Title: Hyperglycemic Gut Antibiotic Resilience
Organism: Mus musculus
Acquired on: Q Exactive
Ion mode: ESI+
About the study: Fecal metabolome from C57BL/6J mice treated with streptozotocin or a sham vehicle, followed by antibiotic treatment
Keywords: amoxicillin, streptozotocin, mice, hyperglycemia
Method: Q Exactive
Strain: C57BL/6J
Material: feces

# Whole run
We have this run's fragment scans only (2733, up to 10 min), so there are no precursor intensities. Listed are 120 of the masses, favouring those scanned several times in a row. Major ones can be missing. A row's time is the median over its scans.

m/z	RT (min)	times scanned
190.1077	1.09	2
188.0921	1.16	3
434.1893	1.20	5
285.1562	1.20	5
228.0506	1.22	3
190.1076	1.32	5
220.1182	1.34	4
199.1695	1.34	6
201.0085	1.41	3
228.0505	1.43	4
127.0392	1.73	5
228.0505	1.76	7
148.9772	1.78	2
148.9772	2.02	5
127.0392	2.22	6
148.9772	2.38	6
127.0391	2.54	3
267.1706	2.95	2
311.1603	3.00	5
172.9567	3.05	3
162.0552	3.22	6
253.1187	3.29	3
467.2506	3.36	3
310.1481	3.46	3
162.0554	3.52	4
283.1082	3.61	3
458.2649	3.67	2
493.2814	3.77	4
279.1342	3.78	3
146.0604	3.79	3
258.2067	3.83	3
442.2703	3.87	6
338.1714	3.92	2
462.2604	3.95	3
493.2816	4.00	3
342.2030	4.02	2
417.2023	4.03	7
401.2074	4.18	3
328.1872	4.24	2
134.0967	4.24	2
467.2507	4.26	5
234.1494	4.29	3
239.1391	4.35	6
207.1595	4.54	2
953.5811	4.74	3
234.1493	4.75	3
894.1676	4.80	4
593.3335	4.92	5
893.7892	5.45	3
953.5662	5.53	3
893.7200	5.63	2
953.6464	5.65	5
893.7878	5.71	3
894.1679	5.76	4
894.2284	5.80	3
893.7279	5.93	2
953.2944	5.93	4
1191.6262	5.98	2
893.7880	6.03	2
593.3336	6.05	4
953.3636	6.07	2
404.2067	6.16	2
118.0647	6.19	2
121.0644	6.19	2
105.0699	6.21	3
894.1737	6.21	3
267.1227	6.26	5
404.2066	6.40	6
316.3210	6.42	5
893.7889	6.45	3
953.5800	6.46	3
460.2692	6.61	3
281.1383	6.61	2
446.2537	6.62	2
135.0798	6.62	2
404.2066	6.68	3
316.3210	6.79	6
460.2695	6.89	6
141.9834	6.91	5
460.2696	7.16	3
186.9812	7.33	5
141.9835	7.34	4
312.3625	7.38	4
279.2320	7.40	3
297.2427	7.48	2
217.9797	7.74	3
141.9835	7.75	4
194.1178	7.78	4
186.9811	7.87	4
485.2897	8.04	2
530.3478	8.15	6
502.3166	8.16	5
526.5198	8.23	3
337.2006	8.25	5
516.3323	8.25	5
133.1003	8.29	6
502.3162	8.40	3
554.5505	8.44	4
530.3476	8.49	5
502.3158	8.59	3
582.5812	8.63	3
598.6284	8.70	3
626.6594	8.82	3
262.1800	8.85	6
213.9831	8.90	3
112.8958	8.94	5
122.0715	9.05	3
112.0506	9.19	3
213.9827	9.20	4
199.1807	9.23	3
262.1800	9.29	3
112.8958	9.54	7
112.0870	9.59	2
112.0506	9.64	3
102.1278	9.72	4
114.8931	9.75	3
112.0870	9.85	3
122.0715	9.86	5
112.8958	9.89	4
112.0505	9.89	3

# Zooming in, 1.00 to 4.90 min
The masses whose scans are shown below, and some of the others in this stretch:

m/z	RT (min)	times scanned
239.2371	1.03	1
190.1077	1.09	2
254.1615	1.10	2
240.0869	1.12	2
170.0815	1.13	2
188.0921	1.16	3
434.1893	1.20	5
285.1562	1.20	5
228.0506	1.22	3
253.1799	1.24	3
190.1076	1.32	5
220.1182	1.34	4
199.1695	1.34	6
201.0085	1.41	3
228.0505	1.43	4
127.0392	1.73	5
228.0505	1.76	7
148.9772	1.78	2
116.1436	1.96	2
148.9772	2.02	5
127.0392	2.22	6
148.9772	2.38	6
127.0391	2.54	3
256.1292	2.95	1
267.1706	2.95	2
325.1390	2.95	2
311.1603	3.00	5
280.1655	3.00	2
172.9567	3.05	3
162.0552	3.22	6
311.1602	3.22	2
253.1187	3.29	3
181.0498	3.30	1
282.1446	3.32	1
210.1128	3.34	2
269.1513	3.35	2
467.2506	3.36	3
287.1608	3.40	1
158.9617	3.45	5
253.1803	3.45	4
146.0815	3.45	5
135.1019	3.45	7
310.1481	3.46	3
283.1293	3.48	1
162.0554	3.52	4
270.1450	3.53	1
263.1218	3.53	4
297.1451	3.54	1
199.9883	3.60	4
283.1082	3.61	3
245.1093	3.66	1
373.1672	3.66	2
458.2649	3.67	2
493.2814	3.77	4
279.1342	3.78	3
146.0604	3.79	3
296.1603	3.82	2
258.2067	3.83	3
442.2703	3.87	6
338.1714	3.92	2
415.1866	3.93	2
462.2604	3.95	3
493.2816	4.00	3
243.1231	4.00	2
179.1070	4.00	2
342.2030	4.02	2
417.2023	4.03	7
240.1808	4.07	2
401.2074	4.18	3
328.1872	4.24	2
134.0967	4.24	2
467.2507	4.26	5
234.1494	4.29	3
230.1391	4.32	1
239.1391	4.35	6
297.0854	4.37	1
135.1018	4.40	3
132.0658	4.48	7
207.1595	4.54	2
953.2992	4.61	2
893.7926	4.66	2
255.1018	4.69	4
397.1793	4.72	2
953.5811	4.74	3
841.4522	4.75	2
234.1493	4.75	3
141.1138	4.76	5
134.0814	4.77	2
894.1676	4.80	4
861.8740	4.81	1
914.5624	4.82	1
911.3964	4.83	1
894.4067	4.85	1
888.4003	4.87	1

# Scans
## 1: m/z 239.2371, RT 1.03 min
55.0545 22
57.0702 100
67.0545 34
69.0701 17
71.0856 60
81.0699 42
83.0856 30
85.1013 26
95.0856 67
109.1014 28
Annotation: Composition C16H31O+; not identified further. Estimated probability 1.00.
Peak assignments:
55.0545 = C4H7+ (loss of C12H24O)
57.0702 = C4H9+ (loss of C12H22O)
67.0545 = C5H7+ (loss of C11H24O)
69.0701 = C5H9+ (loss of C11H22O)
71.0856 = C5H11+ (loss of C11H20O)
81.0699 = C6H9+ (loss of C10H22O)
83.0856 = C6H11+ (loss of C10H20O)
85.1013 = C6H13+ (loss of C10H18O)
95.0856 = C7H11+ (loss of C9H20O)
109.1014 = C8H13+ (loss of C8H18O)

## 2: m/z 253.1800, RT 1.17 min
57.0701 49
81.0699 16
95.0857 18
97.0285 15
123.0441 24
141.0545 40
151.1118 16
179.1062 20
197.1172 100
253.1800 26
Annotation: C15H25O3+; most likely C15H24O3 as [M+H]+. No structure assigned. Estimated probability 0.92.
Peak assignments:
57.0701 = C4H9+ (loss of C11H16O3)
81.0699 = C6H9+ (loss of C9H16O3)
95.0857 = C7H11+ (loss of C8H14O3)
97.0285 = C5H5O2+ (loss of C10H20O)
123.0441 = C7H7O2+ (loss of C8H18O)
141.0545 = C7H9O3+ (loss of C8H16)
151.1118 = C10H15O+ (loss of C5H10O2)
179.1062 = C11H15O2+ (loss of C4H10O)
197.1172 = C11H17O3+ (loss of C4H8)
253.1800 = precursor

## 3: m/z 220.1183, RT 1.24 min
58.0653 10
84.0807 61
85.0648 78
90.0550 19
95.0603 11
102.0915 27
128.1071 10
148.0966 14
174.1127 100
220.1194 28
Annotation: C9H18NO5+; most likely C9H17NO5 as [M+H]+. No structure assigned. Estimated probability 0.97.
Peak assignments:
58.0653 = C3H8N+ (loss of C6H10O5)
84.0807 = C5H10N+ (loss of C4H8O5)
85.0648 = C5H9O+ (loss of C4H9NO4)
90.0550 = C3H8NO2+ (loss of C6H10O3)
102.0915 = C5H12NO+ (loss of C4H6O4)
128.1071 = C7H14NO+ (loss of C2H4O4)
148.0966 = C6H14NO3+ (loss of C3H4O2)
174.1127 = C8H16NO3+ (loss of CH2O2)
220.1194 = precursor

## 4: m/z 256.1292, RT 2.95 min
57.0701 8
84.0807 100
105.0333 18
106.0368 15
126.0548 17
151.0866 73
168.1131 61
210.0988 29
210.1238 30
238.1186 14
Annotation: C11H18N3O4+; most likely C11H17N3O4 as [M+H]+. No structure assigned. Estimated probability 0.96. Class: Carboxylic acids and derivatives.
Peak assignments:
57.0701 = C4H9+ (loss of C7H9N3O4)
84.0807 = C5H10N+ (loss of C6H8N2O4)
105.0333 = C7H5O+ (loss of C4H13N3O3)
126.0548 = C6H8NO2+ (loss of C5H10N2O2)
151.0866 = C8H11N2O+ (loss of C3H7NO3)
168.1131 = C8H14N3O+ (loss of C3H4O3)
210.1238 = C10H16N3O2+ (loss of CH2O2)
238.1186 = C11H16N3O3+ (loss of H2O)
Structure candidates for C11H17N3O4 [M+H]+, most likely first:
0.11 CC(=O)NC(CCCCNC(=O)CC#N)C(=O)O (in silico)
0.89 other

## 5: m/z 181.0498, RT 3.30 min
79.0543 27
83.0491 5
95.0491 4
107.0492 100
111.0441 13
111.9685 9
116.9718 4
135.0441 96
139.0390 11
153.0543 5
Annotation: Composition C9H9O4+; not identified further. Estimated probability 1.00.
Peak assignments:
79.0543 = C6H7+ (loss of C3H2O4)
83.0491 = C5H7O+ (loss of C4H2O3)
95.0491 = C6H7O+ (loss of C3H2O3)
107.0492 = C7H7O+ (loss of C2H2O3)
111.0441 = C6H7O2+ (loss of C3H2O2)
135.0441 = C8H7O2+ (loss of CH2O2)
139.0390 = C7H7O3+ (loss of C2H2O)
153.0543 = C8H9O3+ (loss of CO)

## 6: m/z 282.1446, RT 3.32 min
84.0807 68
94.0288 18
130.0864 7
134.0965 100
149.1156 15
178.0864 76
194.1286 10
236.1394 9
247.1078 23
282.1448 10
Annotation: C13H20N3O4+; most likely C13H19N3O4 as [M+H]+. No structure assigned. Estimated probability 0.82.
Peak assignments:
84.0807 = C5H10N+ (loss of C8H10N2O4)
94.0288 = C5H4NO+ (loss of C8H16N2O3)
130.0864 = C6H12NO2+ (loss of C7H8N2O2)
134.0965 = C9H12N+ (loss of C4H8N2O4)
178.0864 = C10H12NO2+ (loss of C3H8N2O2)
194.1286 = C10H16N3O+ (loss of C3H4O3)
236.1394 = C12H18N3O2+ (loss of CH2O2)
247.1078 = C13H15N2O3+ (loss of H2O + NH3)
282.1448 = precursor
Structure candidates for C13H19N3O4 [M+H]+, most likely first:
0.19 CC(=O)NC(CCCCNC(=O)c1ccc[nH]1)C(=O)O (in silico)
0.81 other

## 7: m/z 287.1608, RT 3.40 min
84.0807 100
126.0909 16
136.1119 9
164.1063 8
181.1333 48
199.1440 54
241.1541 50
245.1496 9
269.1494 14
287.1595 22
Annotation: C13H23N2O5+; most likely C13H22N2O5 as [M+H]+. No structure assigned. Estimated probability 0.97. Class: Carboxylic acids and derivatives.
Peak assignments:
84.0807 = C5H10N+
126.0909 = C7H12NO+ (loss of C6H11NO4)
136.1119 = C9H14N+ (loss of C4H9NO5)
164.1063 = C10H14NO+ (loss of C3H9NO4)
181.1333 = C10H17N2O+ (loss of C3H6O4)
199.1440 = C10H19N2O2+ (loss of C3H4O3)
241.1541 = C12H21N2O3+ (loss of CH2O2)
245.1496 = C11H21N2O4+ (loss of C2H2O)
269.1494 = C13H21N2O4+ (loss of H2O)
287.1595 = precursor
Structure candidates for C13H22N2O5 [M+H]+, most likely first:
0.19 CC(=O)NC(CCCCN1CCCC1C(=O)O)C(=O)O (in silico)
0.81 other

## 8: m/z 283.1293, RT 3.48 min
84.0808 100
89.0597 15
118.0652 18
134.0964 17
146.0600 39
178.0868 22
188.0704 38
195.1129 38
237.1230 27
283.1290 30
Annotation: C13H19N2O5+; most likely C13H18N2O5 as [M+H]+. No structure assigned. Estimated probability 0.91. Class: Carboxylic acids and derivatives.
Peak assignments:
84.0808 = C5H10N+ (loss of C8H9NO5)
89.0597 = C4H9O2+ (loss of C9H10N2O3)
118.0652 = C8H8N+ (loss of C5H11NO5)
134.0964 = C9H12N+ (loss of C4H7NO5)
146.0600 = C9H8NO+ (loss of C4H11NO4)
178.0868 = C10H12NO2+ (loss of C3H7NO3)
188.0704 = C11H10NO2+
195.1129 = C10H15N2O2+ (loss of C3H4O3)
237.1230 = C12H17N2O3+ (loss of CH2O2)
283.1290 = precursor

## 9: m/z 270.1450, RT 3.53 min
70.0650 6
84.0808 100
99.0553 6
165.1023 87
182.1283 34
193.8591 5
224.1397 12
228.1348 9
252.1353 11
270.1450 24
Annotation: Ion formula probably C12H20N3O4+. Estimated probability 0.56.
Peak assignments:
70.0650 = C4H8N+
84.0808 = C5H10N+ (loss of C7H10N2O4)
99.0553 = C4H7N2O+ (loss of C8H13NO3)
165.1023 = C9H13N2O+ (loss of C3H7NO3)
182.1283 = C9H16N3O+ (loss of C3H4O3)
224.1397 = C11H18N3O2+ (loss of CH2O2)
228.1348 = C10H18N3O3+ (loss of C2H2O)
252.1353 = C12H18N3O3+ (loss of H2O)
270.1450 = precursor

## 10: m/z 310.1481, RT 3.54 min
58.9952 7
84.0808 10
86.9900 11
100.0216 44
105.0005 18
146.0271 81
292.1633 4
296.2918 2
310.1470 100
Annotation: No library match. Formula candidates: C16H24NO3S+, score 0.43. By mass alone: 84.0808 C5H10N+.

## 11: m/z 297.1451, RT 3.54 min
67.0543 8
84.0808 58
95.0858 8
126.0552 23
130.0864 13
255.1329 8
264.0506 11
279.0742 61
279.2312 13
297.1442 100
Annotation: C14H21N2O5+; most likely C14H20N2O5 as [M+H]+. No structure assigned. Estimated probability 0.93. Class: Carboxylic acids and derivatives.
Peak assignments:
67.0543 = C5H7+
84.0808 = C5H10N+
95.0858 = C7H11+
126.0552 = C6H8NO2+ (loss of C8H13NO3)
130.0864 = C6H12NO2+ (loss of C8H9NO3)
255.1329 = C12H19N2O4+ (loss of C2H2O)
297.1442 = precursor
Structure candidates for C14H20N2O5 [M+H]+, most likely first:
0.10 CC(=O)NC(CCCCn1ccc(=O)c(O)c1C)C(=O)O (in silico)
0.07 CC(=O)NC(CCCCn1cc(O)c(=O)cc1C)C(=O)O (in silico)
0.83 other

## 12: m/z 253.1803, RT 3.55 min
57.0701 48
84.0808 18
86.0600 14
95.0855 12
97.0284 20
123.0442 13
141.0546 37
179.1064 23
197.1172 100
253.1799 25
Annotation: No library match. No formula scored well. Precursor loses C4H8 to 197.1172. By mass alone: 141.0546 C7H9O3+, 123.0442 C7H7O2+, 97.0284 C5H5O2+, 95.0855 C7H11+, 57.0701 C4H9+.

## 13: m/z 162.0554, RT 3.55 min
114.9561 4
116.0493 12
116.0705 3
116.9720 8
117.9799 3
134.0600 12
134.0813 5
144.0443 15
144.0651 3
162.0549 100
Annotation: C9H8NO2+; most likely C9H7NO2 as [M+H]+. No structure assigned. A better scan would help confirm this. Estimated probability 0.83.
Peak assignments:
116.0493 = C8H6N+ (loss of CH2O2)
134.0600 = C8H8NO+ (loss of CO)
144.0443 = C9H6NO+ (loss of H2O)
162.0549 = precursor
Structure candidates for C9H7NO2 [M+H]+, most likely first:
0.19 2,8-Quinolinediol, O=c1ccc2cccc(O)c2[nH]1
0.09 Quinoline-4,8-diol, Oc1ccnc2c(O)cccc12
0.06 2,6-dihydroisoquinoline-1,5-dione, O=C1CC=Cc2c1cc[nH]c2=O
0.66 other

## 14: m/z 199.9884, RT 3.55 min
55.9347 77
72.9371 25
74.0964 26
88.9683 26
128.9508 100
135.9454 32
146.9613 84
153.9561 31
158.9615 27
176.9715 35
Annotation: Reads as inorganic or metal-containing ion. Estimated probability 0.80.

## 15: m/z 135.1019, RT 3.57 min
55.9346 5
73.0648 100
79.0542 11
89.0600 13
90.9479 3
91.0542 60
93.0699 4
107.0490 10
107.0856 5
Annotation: Likely 2-(2-Ethoxyethoxy)ethanol, CCOCCOCCO (C6H14O3, [M+H]+). Estimated probability 0.79. Class: Organooxygen compounds.
Peak assignments:
73.0648 = C4H9O+ (*CCOCC)
89.0600 = C4H9O2+ (loss of C2H6O)
Structure candidates for C6H14O3 [M+H]+, most likely first:
0.79 2-(2-Ethoxyethoxy)ethanol, CCOCCOCCO
0.21 other

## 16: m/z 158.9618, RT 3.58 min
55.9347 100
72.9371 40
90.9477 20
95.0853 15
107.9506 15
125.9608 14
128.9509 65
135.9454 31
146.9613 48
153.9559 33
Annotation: Reads as salt cluster ion. Estimated probability 0.80.

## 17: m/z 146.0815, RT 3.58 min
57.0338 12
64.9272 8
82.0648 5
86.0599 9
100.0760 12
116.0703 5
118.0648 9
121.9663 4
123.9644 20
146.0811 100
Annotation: C6H12NO3+; most likely C6H11NO3 as [M+H]+. No structure assigned. Estimated probability 0.71.
Peak assignments:
57.0338 = C3H5O+ (loss of C3H7NO2)
82.0648 = C5H8N+ (loss of CH2O2 + H2O)
86.0599 = C4H8NO+ (loss of C2H4O2)
100.0760 = C5H10NO+ (loss of CH2O2)
116.0703 = C5H10NO2+ (loss of CH2O)
146.0811 = precursor

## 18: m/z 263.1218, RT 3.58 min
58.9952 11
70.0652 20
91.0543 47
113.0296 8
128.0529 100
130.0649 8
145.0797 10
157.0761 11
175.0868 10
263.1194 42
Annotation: Composition C14H19N2OS+; not identified further. Estimated probability 0.95. Class: Benzene and substituted derivatives. A better scan would help confirm this.
Peak assignments:
58.9952 = C2H3S+
70.0652 = C4H8N+ (loss of C10H11NOS)
91.0543 = C7H7+ (loss of C7H12N2OS)
128.0529 = C6H10NS+ (loss of C8H9NO)
130.0649 = C9H8N+ (loss of C5H11NOS)
145.0797 = C6H13N2S+ (loss of C8H6O)
157.0761 = C10H9N2+ (loss of C4H10OS)
175.0868 = C10H11N2O+ (loss of C4H8S)
263.1194 = precursor

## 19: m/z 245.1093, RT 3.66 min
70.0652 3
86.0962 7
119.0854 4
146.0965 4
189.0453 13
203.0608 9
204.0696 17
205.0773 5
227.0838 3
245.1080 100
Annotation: Composition C14H14FN2O+; not identified further. Possibly formed in the source. Estimated probability 0.94.
Peak assignments:
70.0652 = C4H8N+ (loss of C10H6FNO)
119.0854 = C9H11+ (loss of C5H3FN2O)
146.0965 = C10H12N+ (loss of C4H2FNO)
189.0453 = C10H6FN2O+ (loss of C4H8)
203.0608 = C11H8FN2O+ (loss of C3H6)
204.0696 = C11H9FN2O+•
205.0773 = C11H10FN2O+ (loss of C3H4)
245.1080 = precursor

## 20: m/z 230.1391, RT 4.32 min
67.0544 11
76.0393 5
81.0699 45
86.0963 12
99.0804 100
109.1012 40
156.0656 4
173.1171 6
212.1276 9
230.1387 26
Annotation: Composition C11H20NO4+; not identified further. Estimated probability 1.00. Class: Carboxylic acids and derivatives.
Peak assignments:
67.0544 = C5H7+ (loss of C6H13NO4)
76.0393 = C2H6NO2+ (loss of C9H14O2)
81.0699 = C6H9+ (loss of C5H11NO4)
86.0963 = C5H12N+ (loss of C6H8O4)
99.0804 = C6H11O+ (loss of C5H9NO3)
109.1012 = C8H13+ (loss of C3H7NO4)
156.0656 = C7H10NO3+ (loss of C4H10O)
173.1171 = C9H17O3+ (loss of C2H3NO)
212.1276 = C11H18NO3+ (loss of H2O)
230.1387 = precursor

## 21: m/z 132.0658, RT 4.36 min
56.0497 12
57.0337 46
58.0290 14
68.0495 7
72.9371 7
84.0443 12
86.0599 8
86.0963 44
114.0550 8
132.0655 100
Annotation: Composition C5H10NO3+; not identified further. Estimated probability 0.97.
Peak assignments:
56.0497 = C3H6N+ (loss of C2H4O3)
57.0337 = C3H5O+ (loss of C2H5NO2)
58.0290 = C2H4NO+ (loss of C3H6O2)
68.0495 = C4H6N+ (loss of CH2O2 + H2O)
84.0443 = C4H6NO+ (loss of CH4O2)
86.0599 = C4H8NO+ (loss of CH2O2)
114.0550 = C5H8NO2+ (loss of H2O)
132.0655 = precursor
Structure candidates for C5H9NO3 [M+H]+, most likely first:
0.07 [2-(hydroxymethyl)-4,5-dihydro-1,3-oxazol-4-yl]methanol, OCC1=NC(CO)CO1
0.05 2-(hydroxymethyl)-3,4-dihydro-2H-pyrrole-3,4-diol, OCC1N=CC(O)C1O
0.88 other

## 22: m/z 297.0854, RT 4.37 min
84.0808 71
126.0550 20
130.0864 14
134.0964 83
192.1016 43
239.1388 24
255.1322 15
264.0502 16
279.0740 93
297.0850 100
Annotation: Composition C14H12F3N2O2+; not identified further. Estimated probability 0.99. Class: Benzene and substituted derivatives.
Peak assignments:
84.0808 = C5H10N+
126.0550 = C6H8NO2+ (loss of C8H4F3N)
134.0964 = C9H12N+ (loss of C5F3NO2)
264.0502 = C13H7F3N2O+•
279.0740 = C14H10F3N2O+ (loss of H2O)
297.0850 = precursor

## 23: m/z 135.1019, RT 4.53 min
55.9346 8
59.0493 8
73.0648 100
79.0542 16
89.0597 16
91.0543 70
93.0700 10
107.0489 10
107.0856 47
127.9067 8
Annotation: C6H15O3+; most likely C6H14O3 as [M+H]+. No structure assigned.

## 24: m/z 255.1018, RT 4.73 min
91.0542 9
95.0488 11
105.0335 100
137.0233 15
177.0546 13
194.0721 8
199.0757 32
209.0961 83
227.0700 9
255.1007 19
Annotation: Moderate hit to Ketoprofen, CC(C(=O)O)c1cccc(C(=O)c2ccccc2)c1; C16H14O3 as [M+H]+. The formula is firmer than the structure. (Benzenoids / Benzene and substituted derivatives).
Peak assignments:
91.0542 = C7H7+ (loss of C9H8O3)
95.0488 = C6H7O+ (loss of C10H8O2)
105.0335 = C7H5O+ (loss of C9H10O2)
177.0546 = C10H9O3+ (loss of C6H6)
199.0757 = C13H11O2+ (loss of C3H4O)
209.0961 = C15H13O+ (loss of CH2O2)
255.1007 = precursor

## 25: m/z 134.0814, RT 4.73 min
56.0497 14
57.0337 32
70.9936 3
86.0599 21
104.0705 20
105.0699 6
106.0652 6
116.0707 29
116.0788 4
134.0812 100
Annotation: C5H12NO3+; most likely C5H11NO3 as [M+H]+. No structure assigned. Estimated probability 0.94.
Peak assignments:
56.0497 = C3H6N+ (loss of C2H6O3)
57.0337 = C3H5O+ (loss of C2H7NO2)
86.0599 = C4H8NO+ (loss of CH4O2)
104.0705 = C4H10NO2+ (loss of CH2O)
116.0707 = C5H10NO2+ (loss of H2O)
134.0812 = precursor
Structure candidates for C5H11NO3 [M+H]+, most likely first:
0.30 [4-(hydroxymethyl)-1,3-oxazolidin-4-yl]methanol, OCC1(CO)COCN1
0.05 6-amino-1,3-dioxepan-5-ol, NC1COCOCC1O
0.65 other

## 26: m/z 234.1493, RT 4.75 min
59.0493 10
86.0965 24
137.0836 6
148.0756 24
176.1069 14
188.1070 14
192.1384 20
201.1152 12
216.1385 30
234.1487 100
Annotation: Composition C14H20NO2+; not identified further. Estimated probability 0.93.
Peak assignments:
59.0493 = C3H7O+ (loss of C11H13NO)
86.0965 = C5H12N+ (loss of C9H8O2)
137.0836 = C8H11NO+•
148.0756 = C9H10NO+ (loss of C5H10O)
176.1069 = C11H14NO+ (loss of C3H6O)
188.1070 = C12H14NO+ (loss of C2H6O)
192.1384 = C12H18NO+ (loss of C2H2O)
201.1152 = C13H15NO+•
216.1385 = C14H18NO+ (loss of H2O)
234.1487 = precursor

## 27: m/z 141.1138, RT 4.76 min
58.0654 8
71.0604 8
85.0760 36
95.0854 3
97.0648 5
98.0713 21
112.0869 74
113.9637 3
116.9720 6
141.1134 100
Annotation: Methenamine, C6H12N4, [M+H]+, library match (level 2). SMILES C1N2CN3CN1CN(C2)C3 Regioisomers cannot be ruled out by MS2.
Peak assignments:
58.0654 = C3H8N+ (loss of C3H5N3)
71.0604 = C3H7N2+ (loss of C3H6N2)
85.0760 = C4H9N2+ (loss of C2H4N2)
98.0713 = C4H8N3+ (loss of C2H5N)
112.0869 = C5H10N3+ (loss of CH3N)
141.1134 = precursor

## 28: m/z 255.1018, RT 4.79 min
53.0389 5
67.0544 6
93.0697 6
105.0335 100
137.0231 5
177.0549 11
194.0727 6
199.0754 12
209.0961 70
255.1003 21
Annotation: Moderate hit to Ketoprofen, CC(C(=O)O)c1cccc(C(=O)c2ccccc2)c1; C16H14O3 as [M+H]+. The formula is firmer than the structure. Belongs to Benzene and substituted derivatives.
Peak assignments:
53.0389 = C4H5+
93.0697 = C7H9+ (loss of C9H6O3)
105.0335 = C7H5O+ (loss of C9H10O2)
177.0549 = C10H9O3+ (loss of C6H6)
199.0754 = C13H11O2+ (loss of C3H4O)
209.0961 = C15H13O+ (loss of CH2O2)
255.1003 = precursor

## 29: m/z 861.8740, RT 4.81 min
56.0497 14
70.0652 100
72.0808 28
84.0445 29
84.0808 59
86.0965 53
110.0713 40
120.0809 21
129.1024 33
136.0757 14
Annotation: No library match. No formula scored well. By mass alone: 110.0713 C5H8N3+, 86.0965 C5H12N+, 84.0808 C5H10N+, 84.0445 C4H6NO+, 72.0808 C4H10N+, 70.0652 C4H8N+, 56.0497 C3H6N+. Often a marker: 110.0713 (histidine immonium), 86.0965 (leucine or isoleucine immonium), 84.0808 (lysine or pipecolate immonium); isomers are possible.

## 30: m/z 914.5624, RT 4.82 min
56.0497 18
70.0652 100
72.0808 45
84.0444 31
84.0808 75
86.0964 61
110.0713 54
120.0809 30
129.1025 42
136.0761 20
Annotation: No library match. No formula scored well. By mass alone: 110.0713 C5H8N3+, 86.0964 C5H12N+, 84.0808 C5H10N+, 84.0444 C4H6NO+, 72.0808 C4H10N+, 70.0652 C4H8N+, 56.0497 C3H6N+. Often a marker: 110.0713 (histidine immonium), 86.0964 (leucine or isoleucine immonium), 84.0808 (lysine or pipecolate immonium); isomers are possible.

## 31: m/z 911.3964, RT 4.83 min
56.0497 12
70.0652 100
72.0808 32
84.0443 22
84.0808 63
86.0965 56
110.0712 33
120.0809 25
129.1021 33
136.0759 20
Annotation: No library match. No formula scored well. By mass alone: 110.0712 C5H8N3+, 86.0965 C5H12N+, 84.0808 C5H10N+, 84.0443 C4H6NO+, 72.0808 C4H10N+, 70.0652 C4H8N+, 56.0497 C3H6N+. Often a marker: 110.0712 (histidine immonium), 86.0965 (leucine or isoleucine immonium), 84.0808 (lysine or pipecolate immonium); isomers are possible.

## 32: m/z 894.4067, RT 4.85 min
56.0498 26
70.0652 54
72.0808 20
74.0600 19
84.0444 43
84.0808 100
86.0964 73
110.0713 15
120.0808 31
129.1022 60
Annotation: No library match. No formula scored well. By mass alone: 110.0713 C5H8N3+, 86.0964 C5H12N+, 84.0808 C5H10N+, 84.0444 C4H6NO+, 74.0600 C3H8NO+, 72.0808 C4H10N+, 70.0652 C4H8N+, 56.0498 C3H6N+. Often a marker: 86.0964 (leucine or isoleucine immonium), 84.0808 (lysine or pipecolate immonium), 84.0444 (glutamate or glutamine fragment); isomers are possible.

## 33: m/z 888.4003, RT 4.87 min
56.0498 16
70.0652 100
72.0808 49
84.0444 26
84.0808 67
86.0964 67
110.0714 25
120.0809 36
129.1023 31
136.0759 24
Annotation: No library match. No formula scored well. By mass alone: 110.0714 C5H8N3+, 86.0964 C5H12N+, 84.0808 C5H10N+, 84.0444 C4H6NO+, 72.0808 C4H10N+, 70.0652 C4H8N+, 56.0498 C3H6N+. Often a marker: 110.0714 (histidine immonium), 86.0964 (leucine or isoleucine immonium), 84.0808 (lysine or pipecolate immonium); isomers are possible.

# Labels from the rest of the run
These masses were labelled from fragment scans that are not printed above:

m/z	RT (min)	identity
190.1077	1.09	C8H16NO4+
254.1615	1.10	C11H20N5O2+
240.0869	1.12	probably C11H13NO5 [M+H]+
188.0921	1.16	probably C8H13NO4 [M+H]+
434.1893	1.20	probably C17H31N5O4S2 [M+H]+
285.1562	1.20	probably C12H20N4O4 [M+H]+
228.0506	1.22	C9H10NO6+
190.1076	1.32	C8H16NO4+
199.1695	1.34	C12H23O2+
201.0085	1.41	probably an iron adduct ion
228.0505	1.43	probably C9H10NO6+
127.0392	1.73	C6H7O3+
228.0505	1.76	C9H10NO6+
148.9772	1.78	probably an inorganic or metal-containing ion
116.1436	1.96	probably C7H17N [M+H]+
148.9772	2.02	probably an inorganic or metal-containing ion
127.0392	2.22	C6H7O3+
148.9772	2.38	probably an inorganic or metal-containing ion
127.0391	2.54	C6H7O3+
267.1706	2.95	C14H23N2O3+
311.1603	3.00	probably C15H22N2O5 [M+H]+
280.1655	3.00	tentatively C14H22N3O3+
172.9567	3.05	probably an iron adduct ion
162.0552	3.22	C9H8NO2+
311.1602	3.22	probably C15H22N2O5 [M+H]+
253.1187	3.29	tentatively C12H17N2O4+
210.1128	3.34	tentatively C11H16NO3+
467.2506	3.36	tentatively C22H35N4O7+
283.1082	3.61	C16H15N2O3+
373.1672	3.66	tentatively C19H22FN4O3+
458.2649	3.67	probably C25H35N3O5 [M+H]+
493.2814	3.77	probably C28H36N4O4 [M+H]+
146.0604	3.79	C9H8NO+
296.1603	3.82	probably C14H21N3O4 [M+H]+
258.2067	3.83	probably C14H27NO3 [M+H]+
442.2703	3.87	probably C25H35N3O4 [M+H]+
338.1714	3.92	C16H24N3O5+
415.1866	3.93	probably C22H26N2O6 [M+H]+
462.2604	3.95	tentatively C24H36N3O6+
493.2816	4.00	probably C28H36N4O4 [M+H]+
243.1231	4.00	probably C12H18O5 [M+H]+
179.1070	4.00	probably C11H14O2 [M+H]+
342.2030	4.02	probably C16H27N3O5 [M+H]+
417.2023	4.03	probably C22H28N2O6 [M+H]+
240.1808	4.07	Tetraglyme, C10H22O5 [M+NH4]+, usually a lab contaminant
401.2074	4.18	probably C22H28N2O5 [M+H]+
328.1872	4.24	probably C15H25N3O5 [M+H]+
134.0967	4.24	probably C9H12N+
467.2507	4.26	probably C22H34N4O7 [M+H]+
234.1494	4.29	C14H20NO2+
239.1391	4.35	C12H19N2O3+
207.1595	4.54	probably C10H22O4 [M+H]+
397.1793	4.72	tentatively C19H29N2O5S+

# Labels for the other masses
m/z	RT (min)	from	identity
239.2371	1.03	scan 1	C16H31O+
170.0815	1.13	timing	probably [M+H-H2O]+ of the molecule that gives 188.0921 (C8H13NO4)
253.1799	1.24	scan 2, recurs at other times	probably C15H24O3 [M+H]+ (perhaps background, or a peak's tail)
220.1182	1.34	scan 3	probably C9H17NO5 [M+H]+
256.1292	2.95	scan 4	probably C11H17N3O4 [M+H]+
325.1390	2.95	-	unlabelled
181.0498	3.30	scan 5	C9H9O4+
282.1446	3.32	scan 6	probably C13H19N3O4 [M+H]+
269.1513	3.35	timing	probably [M+H-H2O]+ of the molecule that gives 287.1608 (C13H22N2O5)
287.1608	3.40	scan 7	probably C13H22N2O5 [M+H]+
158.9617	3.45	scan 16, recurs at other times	probably a salt cluster ion (perhaps background, or a peak's tail)
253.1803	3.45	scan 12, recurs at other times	unlabelled (perhaps background, or a peak's tail)
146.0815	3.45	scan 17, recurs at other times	probably C6H11NO3 [M+H]+ (perhaps background, or a peak's tail)
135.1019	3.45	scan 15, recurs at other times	likely 2-(2-Ethoxyethoxy)ethanol, C6H14O3 [M+H]+, usually a lab contaminant (perhaps background, or a peak's tail)
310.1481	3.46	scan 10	unlabelled
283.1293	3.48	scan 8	probably C13H18N2O5 [M+H]+
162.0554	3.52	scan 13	probably C9H7NO2 [M+H]+
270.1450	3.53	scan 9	tentatively C12H20N3O4+
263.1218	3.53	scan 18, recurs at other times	probably C14H19N2OS+ (perhaps background, or a peak's tail)
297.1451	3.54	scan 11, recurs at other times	probably C14H20N2O5 [M+H]+ (perhaps background, or a peak's tail)
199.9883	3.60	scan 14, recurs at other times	probably an inorganic or metal-containing ion (perhaps background, or a peak's tail)
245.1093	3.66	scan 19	probably C14H14FN2O+
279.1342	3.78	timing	probably [M+H-NH3]+ of the molecule that gives 296.1603 (C14H21N3O4)
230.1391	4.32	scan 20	C11H20NO4+
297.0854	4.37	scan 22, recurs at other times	C14H12F3N2O2+ (perhaps background, or a peak's tail)
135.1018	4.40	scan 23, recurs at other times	probably C6H14O3 [M+H]+ (perhaps background, or a peak's tail)
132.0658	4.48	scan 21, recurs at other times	C5H10NO3+ (perhaps background, or a peak's tail)
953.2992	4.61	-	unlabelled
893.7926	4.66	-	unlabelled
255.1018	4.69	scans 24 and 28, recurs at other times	tentatively Ketoprofen or an isomer, C16H14O3 [M+H]+ (perhaps background, or a peak's tail)
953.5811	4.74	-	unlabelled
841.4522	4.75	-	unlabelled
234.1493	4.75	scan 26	C14H20NO2+
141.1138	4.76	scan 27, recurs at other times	putatively Methenamine, C6H12N4 [M+H]+, usually a lab contaminant (perhaps background, or a peak's tail)
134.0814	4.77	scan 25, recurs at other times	probably C5H11NO3 [M+H]+ (perhaps background, or a peak's tail)
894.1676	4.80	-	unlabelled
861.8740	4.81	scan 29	unlabelled
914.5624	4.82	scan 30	unlabelled
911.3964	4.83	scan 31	unlabelled
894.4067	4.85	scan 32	unlabelled
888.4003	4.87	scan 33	unlabelled

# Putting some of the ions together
- At 1.16 min, 2 masses probably come from one molecule, C8H13NO4: 188.0921 [M+H]+ and 170.0815 [M+H-H2O]+.
- At 3.40 min, 2 masses probably come from one molecule, C13H22N2O5: 287.1608 [M+H]+ and 269.1513 [M+H-H2O]+.
- At 3.82 min, 2 masses probably come from one molecule, C14H21N3O4: 296.1603 [M+H]+ and 279.1342 [M+H-NH3]+.